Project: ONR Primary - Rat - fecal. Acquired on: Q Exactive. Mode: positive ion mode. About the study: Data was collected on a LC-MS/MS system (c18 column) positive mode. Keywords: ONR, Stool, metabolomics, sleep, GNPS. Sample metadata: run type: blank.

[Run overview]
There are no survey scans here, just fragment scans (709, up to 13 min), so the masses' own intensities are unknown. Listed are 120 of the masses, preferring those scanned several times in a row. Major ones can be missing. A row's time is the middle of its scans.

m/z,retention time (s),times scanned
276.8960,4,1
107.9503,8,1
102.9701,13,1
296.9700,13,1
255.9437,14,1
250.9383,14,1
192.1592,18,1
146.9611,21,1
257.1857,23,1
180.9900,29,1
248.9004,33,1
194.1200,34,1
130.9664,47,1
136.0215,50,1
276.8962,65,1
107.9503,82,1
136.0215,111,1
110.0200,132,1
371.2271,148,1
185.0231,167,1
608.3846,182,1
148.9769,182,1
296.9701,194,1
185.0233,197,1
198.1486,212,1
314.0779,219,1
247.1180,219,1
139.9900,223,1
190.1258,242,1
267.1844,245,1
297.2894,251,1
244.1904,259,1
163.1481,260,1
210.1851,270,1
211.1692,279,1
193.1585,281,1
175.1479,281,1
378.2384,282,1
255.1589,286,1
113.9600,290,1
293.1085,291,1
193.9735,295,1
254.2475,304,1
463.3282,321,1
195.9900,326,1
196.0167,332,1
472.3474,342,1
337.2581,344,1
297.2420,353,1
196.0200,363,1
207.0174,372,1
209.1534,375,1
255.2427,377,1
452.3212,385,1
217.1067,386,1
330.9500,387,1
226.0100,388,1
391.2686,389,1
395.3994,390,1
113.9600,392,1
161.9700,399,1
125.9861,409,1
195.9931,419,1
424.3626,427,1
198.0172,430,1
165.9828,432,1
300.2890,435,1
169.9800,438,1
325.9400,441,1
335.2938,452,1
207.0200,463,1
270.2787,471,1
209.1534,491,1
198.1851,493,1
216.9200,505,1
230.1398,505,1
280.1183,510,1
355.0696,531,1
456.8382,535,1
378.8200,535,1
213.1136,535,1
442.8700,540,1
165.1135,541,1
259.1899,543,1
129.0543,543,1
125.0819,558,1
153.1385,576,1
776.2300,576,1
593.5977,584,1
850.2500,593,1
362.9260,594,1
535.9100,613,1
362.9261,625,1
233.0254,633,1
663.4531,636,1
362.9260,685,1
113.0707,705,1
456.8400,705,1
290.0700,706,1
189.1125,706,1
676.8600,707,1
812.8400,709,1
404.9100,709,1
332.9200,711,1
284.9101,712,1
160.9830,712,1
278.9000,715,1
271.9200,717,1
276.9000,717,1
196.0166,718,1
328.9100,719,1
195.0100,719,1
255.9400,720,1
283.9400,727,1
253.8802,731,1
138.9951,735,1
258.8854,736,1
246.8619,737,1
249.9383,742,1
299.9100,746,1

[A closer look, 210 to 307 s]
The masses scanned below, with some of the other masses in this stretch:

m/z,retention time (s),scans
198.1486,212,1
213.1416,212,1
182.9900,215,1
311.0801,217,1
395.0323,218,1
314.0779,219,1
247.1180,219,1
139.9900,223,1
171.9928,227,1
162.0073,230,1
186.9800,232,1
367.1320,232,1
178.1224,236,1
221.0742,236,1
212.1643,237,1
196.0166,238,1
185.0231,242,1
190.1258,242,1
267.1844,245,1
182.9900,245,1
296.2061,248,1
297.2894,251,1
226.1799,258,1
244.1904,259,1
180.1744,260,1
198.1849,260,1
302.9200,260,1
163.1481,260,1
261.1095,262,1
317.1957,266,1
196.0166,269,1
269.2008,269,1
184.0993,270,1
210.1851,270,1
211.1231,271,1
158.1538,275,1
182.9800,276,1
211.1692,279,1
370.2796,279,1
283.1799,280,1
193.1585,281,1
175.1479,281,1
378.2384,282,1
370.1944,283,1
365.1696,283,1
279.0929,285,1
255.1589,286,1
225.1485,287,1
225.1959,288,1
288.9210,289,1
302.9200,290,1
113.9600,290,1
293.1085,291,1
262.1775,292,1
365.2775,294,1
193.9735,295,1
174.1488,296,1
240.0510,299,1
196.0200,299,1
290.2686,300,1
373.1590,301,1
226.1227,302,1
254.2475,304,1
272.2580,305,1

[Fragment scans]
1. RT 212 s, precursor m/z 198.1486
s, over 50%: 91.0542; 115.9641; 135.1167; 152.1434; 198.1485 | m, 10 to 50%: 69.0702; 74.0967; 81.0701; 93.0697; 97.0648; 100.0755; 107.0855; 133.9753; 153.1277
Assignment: Composition C11H20NO2+; not identified further.
Chance of each structure: azacyclododecane-2,12-dione, O=C1CCCCCCCCCC(=O)N1 as [M+H]+: 0.09; 11-amino-11-oxoundecanoic acid, NC(=O)CCCCCCCCCC(=O)O as [M+H-H2O]+ (in silico): 0.03; something else: 0.88
Annotated peaks: 198.1485 C11H20NO2+ (precursor); 153.1277 C10H17O+; 152.1434 C10H18N+; 135.1167 C10H15+; 107.0855 C8H11+; 100.0755 C5H10NO+; 97.0648 C6H9O+; 93.0697 C7H9+; 91.0542 C7H7+; 81.0701 C6H9+; 74.0967 C4H12N+; 69.0702 C5H9+

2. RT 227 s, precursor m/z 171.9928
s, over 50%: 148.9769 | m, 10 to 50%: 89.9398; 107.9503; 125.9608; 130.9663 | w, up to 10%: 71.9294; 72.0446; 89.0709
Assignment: Likely inorganic or metal-containing ion.

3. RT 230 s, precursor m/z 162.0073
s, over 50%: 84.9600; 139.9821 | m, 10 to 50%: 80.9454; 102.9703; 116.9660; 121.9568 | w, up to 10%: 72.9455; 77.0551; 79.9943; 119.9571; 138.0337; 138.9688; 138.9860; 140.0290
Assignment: Likely inorganic or metal-containing ion.

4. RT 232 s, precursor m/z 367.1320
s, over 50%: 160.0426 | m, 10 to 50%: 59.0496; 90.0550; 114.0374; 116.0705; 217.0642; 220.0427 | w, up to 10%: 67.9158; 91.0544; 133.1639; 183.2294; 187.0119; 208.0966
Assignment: Tentatively COC(=O)C(NC(=O)Cc1ccccc1)C1NC(C(=O)O)C(C)(C)S1 (C17H22N2O5S, [M+H]+).
Chance of each structure for C17H22N2O5S [M+H]+: COC(=O)C(NC(=O)Cc1ccccc1)C1NC(C(=O)O)C(C)(C)S1: 0.62; something else: 0.38
Annotated peaks: 220.0427 C11H10NO2S+; 208.0966 C11H14NO3+; 160.0426 C6H10NO2S+; 116.0705 C5H10NO2+; 114.0374 C5H8NS+; 91.0544 C7H7+; 90.0550 C3H8NO2+; 59.0496 C3H7O+

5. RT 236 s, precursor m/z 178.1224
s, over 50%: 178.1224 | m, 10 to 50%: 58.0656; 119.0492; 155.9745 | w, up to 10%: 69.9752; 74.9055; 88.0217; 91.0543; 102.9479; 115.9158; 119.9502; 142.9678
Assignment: Composition C11H16NO+; not identified further.
Chance of each structure for C11H16NO [M]+: trimethyl(phenacyl)azanium, C[N+](C)(C)CC(=O)c1ccccc1: 0.23; (3-formylphenyl)methyl-trimethylazanium, C[N+](C)(C)Cc1cccc(C=O)c1: 0.18; (2-formylphenyl)methyl-trimethylazanium, C[N+](C)(C)Cc1ccccc1C=O: 0.17; (4-formylphenyl)methyl-trimethylazanium, C[N+](C)(C)Cc1ccc(C=O)cc1: 0.04; something else: 0.38
Annotated peaks: 178.1224 C11H16NO+ (precursor); 119.0492 C8H7O+; 91.0543 C7H7+; 58.0656 C3H8N+

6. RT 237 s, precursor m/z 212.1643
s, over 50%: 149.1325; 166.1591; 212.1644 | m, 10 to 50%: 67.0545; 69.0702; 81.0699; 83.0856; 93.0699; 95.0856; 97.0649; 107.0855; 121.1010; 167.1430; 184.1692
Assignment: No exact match. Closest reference: Dodecanedioic acid, O=C(O)CCCCCCCCCCC(=O)O ([M+H-H2O]+ 213.1485), shifted by -0.9840 (+HN -O). That gives C12H22NO2+. The scaffold is a hypothesis.
Annotated peaks: 212.1644 C12H22NO2+ (precursor); 167.1430 C11H19O+; 166.1591 C11H20N+; 149.1325 C11H17+; 121.1010 C9H13+; 107.0855 C8H11+; 97.0649 C6H9O+; 95.0856 C7H11+; 93.0699 C7H9+; 83.0856 C6H11+; 81.0699 C6H9+; 69.0702 C5H9+; 67.0545 C5H7+

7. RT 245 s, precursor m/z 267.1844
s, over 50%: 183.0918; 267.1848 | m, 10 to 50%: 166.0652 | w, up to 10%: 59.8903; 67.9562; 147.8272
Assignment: Candidate ion formulas, none certain: C18H23N2+, score 0.19.

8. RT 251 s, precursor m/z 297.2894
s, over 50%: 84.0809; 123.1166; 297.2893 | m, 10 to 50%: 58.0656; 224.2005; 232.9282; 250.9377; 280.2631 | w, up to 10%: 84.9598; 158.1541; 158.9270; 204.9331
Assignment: Tentatively N-(2,2,6,6-tetramethylpiperidin-4-yl)nonanamide, CCCCCCCCC(=O)NC1CC(C)(C)NC(C)(C)C1 (C18H36N2O, [M+H]+).
Chance of each structure for C18H36N2O [M+H]+: N-(2,2,6,6-tetramethylpiperidin-4-yl)nonanamide, CCCCCCCCC(=O)NC1CC(C)(C)NC(C)(C)C1: 0.60; CC1(C)CC(OC2CC(C)(C)NC(C)(C)C2)CC(C)(C)N1: 0.04; something else: 0.36
Annotated peaks: 297.2893 C18H37N2O+ (precursor); 280.2631 C18H34NO+; 224.2005 C14H26NO+; 158.1541 C9H20NO+; 123.1166 C9H15+; 84.0809 C5H10N+; 58.0656 C3H8N+

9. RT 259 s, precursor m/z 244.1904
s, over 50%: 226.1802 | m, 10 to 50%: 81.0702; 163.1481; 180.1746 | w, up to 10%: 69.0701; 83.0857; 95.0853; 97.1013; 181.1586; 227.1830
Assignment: C13H26NO3+; most likely C13H25NO3 as [M+H]+. No structure assigned. Likely class: Fatty Acyls.
Chance of each structure for C13H25NO3 [M+H]+: 13-amino-13-oxotridecanoic acid, NC(=O)CCCCCCCCCCCC(=O)O (in silico): 0.21; something else: 0.79
Annotated peaks: 226.1802 C13H24NO2+; 181.1586 C12H21O+; 180.1746 C12H22N+; 163.1481 C12H19+; 97.1013 C7H13+; 95.0853 C7H11+; 83.0857 C6H11+; 81.0702 C6H9+; 69.0701 C5H9+

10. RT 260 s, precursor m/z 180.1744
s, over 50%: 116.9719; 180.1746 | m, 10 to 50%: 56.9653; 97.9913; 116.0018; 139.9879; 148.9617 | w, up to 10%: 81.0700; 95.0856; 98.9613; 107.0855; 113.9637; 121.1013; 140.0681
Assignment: Composition C12H22N+; not identified further. Possibly formed in the source. Some main peaks are unassigned, so the spectrum may be mixed.

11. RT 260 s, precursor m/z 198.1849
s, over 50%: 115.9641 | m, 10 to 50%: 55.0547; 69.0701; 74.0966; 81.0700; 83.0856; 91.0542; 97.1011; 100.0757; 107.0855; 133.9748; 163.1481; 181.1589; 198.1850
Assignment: Composition C12H24NO+; not identified further.
Annotated peaks: 198.1850 C12H24NO+ (precursor); 181.1589 C12H21O+; 163.1481 C12H19+; 107.0855 C8H11+; 100.0757 C5H10NO+; 97.1011 C7H13+; 91.0542 C7H7+; 83.0856 C6H11+; 81.0700 C6H9+; 74.0966 C4H12N+; 69.0701 C5H9+; 55.0547 C4H7+

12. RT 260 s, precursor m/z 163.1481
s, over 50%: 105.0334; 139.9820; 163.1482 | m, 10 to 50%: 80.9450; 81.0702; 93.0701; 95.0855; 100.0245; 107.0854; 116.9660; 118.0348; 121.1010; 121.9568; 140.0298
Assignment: Composition C12H19+; not identified further. A better scan would help confirm this. Some main peaks are unassigned, so the spectrum may be mixed.

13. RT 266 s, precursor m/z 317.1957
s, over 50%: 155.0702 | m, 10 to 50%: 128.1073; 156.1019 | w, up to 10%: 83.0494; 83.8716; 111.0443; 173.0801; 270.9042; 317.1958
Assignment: Best ion formula, uncertain: C16H29O6+.
Annotated peaks: 317.1958 C16H29O6+ (precursor); 173.0801 C8H13O4+; 155.0702 C8H11O3+; 111.0443 C6H7O2+; 83.0494 C5H7O+

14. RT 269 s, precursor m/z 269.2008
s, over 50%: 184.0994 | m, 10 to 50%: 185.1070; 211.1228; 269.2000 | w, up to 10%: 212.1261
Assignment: 6PPD, C18H24N2, [M+H]+, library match (level 2). SMILES CC(C)CC(C)Nc1ccc(Nc2ccccc2)cc1 The spectrum does not separate it from N-(4-Methylpentan-2-yl)-N-phenylbenzene-1,4-diamine (CC(C)CC(C)N(c1ccccc1)c1ccc(N)cc1).
Annotated peaks: 269.2000 C18H25N2+ (precursor); 211.1228 C14H15N2+; 185.1070 C12H13N2+; 184.0994 C12H12N2+•

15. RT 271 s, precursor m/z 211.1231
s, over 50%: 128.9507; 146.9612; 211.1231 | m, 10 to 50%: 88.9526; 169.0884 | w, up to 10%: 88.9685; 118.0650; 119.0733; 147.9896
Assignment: Best ion formula, uncertain: C14H15N2+. The call may need more than this one scan. Some main peaks are unassigned, so the spectrum may be mixed.

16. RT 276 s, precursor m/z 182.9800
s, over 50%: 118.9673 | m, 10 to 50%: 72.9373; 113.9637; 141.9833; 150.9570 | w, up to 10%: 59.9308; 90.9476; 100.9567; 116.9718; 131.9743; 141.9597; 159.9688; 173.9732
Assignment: Likely inorganic or metal-containing ion.

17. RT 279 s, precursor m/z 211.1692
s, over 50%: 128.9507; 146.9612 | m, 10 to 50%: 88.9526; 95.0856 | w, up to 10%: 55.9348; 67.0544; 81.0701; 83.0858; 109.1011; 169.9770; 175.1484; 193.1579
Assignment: Best ion formula, uncertain: C13H23O2+. Some main peaks are unassigned, so the spectrum may be mixed.

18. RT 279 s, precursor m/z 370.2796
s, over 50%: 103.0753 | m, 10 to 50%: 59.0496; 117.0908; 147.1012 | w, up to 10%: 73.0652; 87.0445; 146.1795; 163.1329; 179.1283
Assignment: C17H40NO7+; most likely C17H36O7 as [M+NH4]+. No structure assigned.
Chance of each structure for C17H36O7 [M+NH4]+: CC(O)COC(C)COC(C)COC(C)COC(C)COCCO (in silico): 0.10; CC(CO)OCC(C)OCC(C)OCC(C)OCC(C)OCCO (in silico): 0.03; something else: 0.87
Annotated peaks: 179.1283 C8H19O4+; 163.1329 C8H19O3+; 147.1012 C7H15O3+; 117.0908 C6H13O2+; 103.0753 C5H11O2+; 87.0445 C4H7O2+; 73.0652 C4H9O+; 59.0496 C3H7O+

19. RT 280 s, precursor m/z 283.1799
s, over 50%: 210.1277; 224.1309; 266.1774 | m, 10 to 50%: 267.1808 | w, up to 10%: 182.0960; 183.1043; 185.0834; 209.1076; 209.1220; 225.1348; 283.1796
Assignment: C18H23N2O+; most likely C18H22N2O as [M+H]+. No structure assigned.
Chance of each structure for C18H22N2O [M+H]+: C=C1c2[nH]c3ccccc3c2C2C(CC)C1CC[N+]2(C)[O-]: 0.14; something else: 0.86
Annotated peaks: 283.1796 C18H23N2O+ (precursor); 266.1774 C18H22N2+•; 224.1309 C15H16N2+•; 210.1277 C15H16N+; 209.1076 C14H13N2+; 182.0960 C13H12N+

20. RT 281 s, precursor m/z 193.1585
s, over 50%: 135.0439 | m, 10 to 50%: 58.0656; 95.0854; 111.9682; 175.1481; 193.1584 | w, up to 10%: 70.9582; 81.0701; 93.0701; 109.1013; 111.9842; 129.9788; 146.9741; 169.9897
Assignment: C13H21O+; most likely C13H20O as [M+H]+. No structure assigned. Some main peaks are unassigned, so the spectrum may be mixed.

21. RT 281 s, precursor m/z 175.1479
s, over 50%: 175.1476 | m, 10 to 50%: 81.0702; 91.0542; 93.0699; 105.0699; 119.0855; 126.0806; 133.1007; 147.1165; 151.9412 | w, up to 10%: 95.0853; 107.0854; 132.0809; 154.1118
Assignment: Elutes with scan 20, and the two masses fit one molecule, C13H20O, as [M+H]+ there and [M+H-H2O]+ here. So this ion is probably C13H19+.
Chance of each structure for C13H20O [M+H-H2O]+: 2,5,5-trimethyl-1,3,6,7-tetrahydronaphthalen-2-ol, CC1(O)CC=C2C(=CCCC2(C)C)C1: 0.12; CC1=CC2=CC(O)CC(C)(C)C2CC1 (in silico): 0.03; something else: 0.85
Annotated peaks: 175.1476 C13H19+ (precursor); 147.1165 C11H15+; 133.1007 C10H13+; 119.0855 C9H11+; 107.0854 C8H11+; 105.0699 C8H9+; 95.0853 C7H11+; 93.0699 C7H9+; 91.0542 C7H7+; 81.0702 C6H9+

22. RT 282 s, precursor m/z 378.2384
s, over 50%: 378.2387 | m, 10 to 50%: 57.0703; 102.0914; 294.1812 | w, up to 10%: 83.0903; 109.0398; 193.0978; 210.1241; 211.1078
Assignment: C20H32N3O4+; most likely C20H31N3O4 as [M+H]+. No structure assigned.
Annotated peaks: 378.2387 C20H32N3O4+ (precursor); 294.1812 C15H24N3O3+; 211.1078 C10H15N2O3+; 210.1241 C10H16N3O2+; 193.0978 C10H13N2O2+; 109.0398 C5H5N2O+; 102.0914 C5H12NO+; 57.0703 C4H9+

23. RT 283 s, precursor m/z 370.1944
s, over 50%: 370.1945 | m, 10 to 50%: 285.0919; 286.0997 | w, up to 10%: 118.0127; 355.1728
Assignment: Best ion formula, uncertain: C21H28N3OS+.
Annotated peaks: 370.1945 C21H28N3OS+ (precursor); 286.0997 C15H16N3OS+; 285.0919 C15H15N3OS+•

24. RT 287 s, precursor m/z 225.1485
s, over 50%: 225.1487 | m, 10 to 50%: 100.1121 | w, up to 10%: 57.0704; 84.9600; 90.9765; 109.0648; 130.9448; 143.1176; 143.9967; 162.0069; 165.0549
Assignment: Best ion formula, uncertain: C13H21O3+. This ion alone may not settle the call.

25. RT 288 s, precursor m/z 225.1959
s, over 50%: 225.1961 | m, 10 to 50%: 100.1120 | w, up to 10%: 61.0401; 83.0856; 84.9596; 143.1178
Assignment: Dicyclohexylurea, O=C(NC1CCCCC1)NC1CCCCC1; C13H24N2O, [M+H]+. No standard was run.
Chance of each structure for C13H24N2O [M+H]+: Dicyclohexylurea, O=C(NC1CCCCC1)NC1CCCCC1: 0.98; something else: 0.02
Annotated peaks: 225.1961 C13H25N2O+ (precursor); 143.1178 C7H15N2O+; 100.1120 C6H14N+; 83.0856 C6H11+

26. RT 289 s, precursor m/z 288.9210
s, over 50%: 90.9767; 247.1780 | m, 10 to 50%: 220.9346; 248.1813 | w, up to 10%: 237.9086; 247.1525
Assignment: Likely inorganic or metal-containing ion. A better scan would help confirm this.

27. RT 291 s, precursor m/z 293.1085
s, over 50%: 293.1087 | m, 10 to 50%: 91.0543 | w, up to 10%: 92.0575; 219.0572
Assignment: Benzyldiphenylphosphine oxide, O=P(Cc1ccccc1)(c1ccccc1)c1ccccc1; C19H17OP, [M+H]+. No standard was run.

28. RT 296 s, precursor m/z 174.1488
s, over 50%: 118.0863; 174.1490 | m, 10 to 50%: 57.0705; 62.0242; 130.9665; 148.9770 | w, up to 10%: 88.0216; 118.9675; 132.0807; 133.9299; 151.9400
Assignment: C9H20NO2+; most likely C9H19NO2 as [M+H]+. No structure assigned.
Annotated peaks: 174.1490 C9H20NO2+ (precursor); 118.0863 C5H12NO2+; 62.0242 CH4NO2+; 57.0705 C4H9+

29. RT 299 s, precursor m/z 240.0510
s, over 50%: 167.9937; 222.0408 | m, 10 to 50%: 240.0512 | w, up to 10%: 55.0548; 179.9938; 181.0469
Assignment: C11H14NOS2+; most likely C11H13NOS2 as [M+H]+. No structure assigned.
Chance of each structure for C11H13NOS2 [M+H]+: 3-(1,3-benzothiazol-2-ylsulfanyl)butan-2-ol, CC(O)C(C)Sc1nc2ccccc2s1: 0.23; 1-(1,3-benzothiazol-2-ylsulfanyl)butan-2-ol, CCC(O)CSc1nc2ccccc2s1: 0.16; 4-(1,3-benzothiazol-2-ylsulfanyl)butan-2-ol, CC(O)CCSc1nc2ccccc2s1: 0.05; something else: 0.56
Annotated peaks: 240.0512 C11H14NOS2+ (precursor); 222.0408 C11H12NS2+; 179.9938 C8H6NS2+; 167.9937 C7H6NS2+; 55.0548 C4H7+

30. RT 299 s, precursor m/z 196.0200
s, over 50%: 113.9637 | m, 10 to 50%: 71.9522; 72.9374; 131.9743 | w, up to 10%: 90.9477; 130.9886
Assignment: Likely inorganic or metal-containing ion.

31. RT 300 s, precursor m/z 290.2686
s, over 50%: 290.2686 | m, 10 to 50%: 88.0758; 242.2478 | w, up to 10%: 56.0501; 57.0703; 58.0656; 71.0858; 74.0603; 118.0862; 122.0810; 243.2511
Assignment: Composition C16H36NO3+; not identified further. Likely class: Organonitrogen compounds.
Annotated peaks: 290.2686 C16H36NO3+ (precursor); 242.2478 C15H32NO+; 122.0810 C4H12NO3+; 118.0862 C5H12NO2+; 88.0758 C4H10NO+; 74.0603 C3H8NO+; 71.0858 C5H11+; 58.0656 C3H8N+; 57.0703 C4H9+; 56.0501 C3H6N+

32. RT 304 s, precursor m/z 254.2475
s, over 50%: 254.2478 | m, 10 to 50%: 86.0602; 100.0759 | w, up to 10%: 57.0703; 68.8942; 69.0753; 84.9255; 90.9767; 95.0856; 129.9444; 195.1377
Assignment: Composition C16H32NO+; not identified further.
Annotated peaks: 254.2478 C16H32NO+ (precursor); 100.0759 C5H10NO+; 95.0856 C7H11+; 86.0602 C4H8NO+; 57.0703 C4H9+

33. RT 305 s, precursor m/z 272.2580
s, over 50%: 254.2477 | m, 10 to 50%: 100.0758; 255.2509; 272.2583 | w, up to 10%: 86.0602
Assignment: C16H34NO2+; most likely C16H33NO2 as [M+H]+. No structure assigned.
Chance of each structure for C16H33NO2 [M+H]+: CCCCCCCCCCCCN1CCOC(O)C1 (in silico): 0.11; something else: 0.89
Annotated peaks: 272.2583 C16H34NO2+ (precursor); 254.2477 C16H32NO+; 100.0758 C5H10NO+; 86.0602 C4H8NO+

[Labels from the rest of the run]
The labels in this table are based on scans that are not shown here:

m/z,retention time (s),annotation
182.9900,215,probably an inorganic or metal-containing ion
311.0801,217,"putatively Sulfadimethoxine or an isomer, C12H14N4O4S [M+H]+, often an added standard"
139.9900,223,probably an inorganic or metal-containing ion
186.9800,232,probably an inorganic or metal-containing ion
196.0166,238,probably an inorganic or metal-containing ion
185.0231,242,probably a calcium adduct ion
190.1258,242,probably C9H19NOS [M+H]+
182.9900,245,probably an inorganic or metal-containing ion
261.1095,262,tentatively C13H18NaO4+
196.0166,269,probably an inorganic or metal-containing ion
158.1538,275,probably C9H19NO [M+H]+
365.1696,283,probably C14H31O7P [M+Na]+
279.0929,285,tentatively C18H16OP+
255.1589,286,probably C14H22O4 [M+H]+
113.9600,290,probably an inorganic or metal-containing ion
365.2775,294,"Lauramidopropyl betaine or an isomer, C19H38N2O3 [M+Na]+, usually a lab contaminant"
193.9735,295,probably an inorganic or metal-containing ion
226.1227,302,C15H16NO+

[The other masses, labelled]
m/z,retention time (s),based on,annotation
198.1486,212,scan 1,C11H20NO2+
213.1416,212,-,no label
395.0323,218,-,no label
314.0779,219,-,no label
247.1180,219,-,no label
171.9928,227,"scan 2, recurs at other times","probably an inorganic or metal-containing ion (perhaps background, or a peak's tail)"
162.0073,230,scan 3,probably an inorganic or metal-containing ion
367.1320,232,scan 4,"tentatively COC(=O)C(NC(=O)Cc1ccccc1)C1NC(C(=O)O)C(C)(C)S1, C17H22N2O5S [M+H]+"
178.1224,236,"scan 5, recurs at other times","C11H16NO+ (perhaps background, or a peak's tail)"
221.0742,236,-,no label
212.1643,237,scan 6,C12H22NO2+
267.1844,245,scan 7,no label
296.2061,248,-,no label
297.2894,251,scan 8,"tentatively N-(2,2,6,6-tetramethylpiperidin-4-yl)nonanamide, C18H36N2O [M+H]+, usually a lab contaminant"
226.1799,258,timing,probably [M+H-H2O]+ of the molecule that gives 244.1904 (C13H25NO3)
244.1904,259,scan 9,probably C13H25NO3 [M+H]+
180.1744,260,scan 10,probably C12H22N+ (the spectrum may be mixed)
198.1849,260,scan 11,C12H24NO+
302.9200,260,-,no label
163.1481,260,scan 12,probably C12H19+ (the spectrum may be mixed)
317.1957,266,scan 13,tentatively C16H29O6+
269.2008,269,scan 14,"putatively 6PPD or an isomer, C18H24N2 [M+H]+, usually a lab contaminant"
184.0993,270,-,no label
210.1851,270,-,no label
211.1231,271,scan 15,tentatively C14H15N2+ (the spectrum may be mixed)
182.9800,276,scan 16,probably an inorganic or metal-containing ion
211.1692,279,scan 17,tentatively C13H23O2+ (the spectrum may be mixed)
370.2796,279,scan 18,probably C17H36O7 [M+NH4]+
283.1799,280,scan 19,probably C18H22N2O [M+H]+
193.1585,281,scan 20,probably C13H20O [M+H]+ (the spectrum may be mixed)
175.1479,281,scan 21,C13H19+
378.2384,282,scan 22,probably C20H31N3O4 [M+H]+
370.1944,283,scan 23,tentatively C21H28N3OS+
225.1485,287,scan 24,tentatively C13H21O3+
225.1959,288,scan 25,"Dicyclohexylurea, C13H24N2O [M+H]+, usually a lab contaminant"
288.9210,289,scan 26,probably an inorganic or metal-containing ion
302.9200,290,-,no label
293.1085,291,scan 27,"likely Benzyldiphenylphosphine oxide, C19H17OP [M+H]+, usually a lab contaminant"
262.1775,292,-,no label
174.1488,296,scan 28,probably C9H19NO2 [M+H]+
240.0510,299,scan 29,probably C11H13NOS2 [M+H]+
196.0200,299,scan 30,probably an inorganic or metal-containing ion
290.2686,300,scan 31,C16H36NO3+
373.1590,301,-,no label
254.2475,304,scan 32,C16H32NO+
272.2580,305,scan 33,probably C16H33NO2 [M+H]+

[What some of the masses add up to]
- At 259 s, 2 masses probably come from one molecule, C13H25NO3: 244.1904 [M+H]+ and 226.1799 [M+H-H2O]+.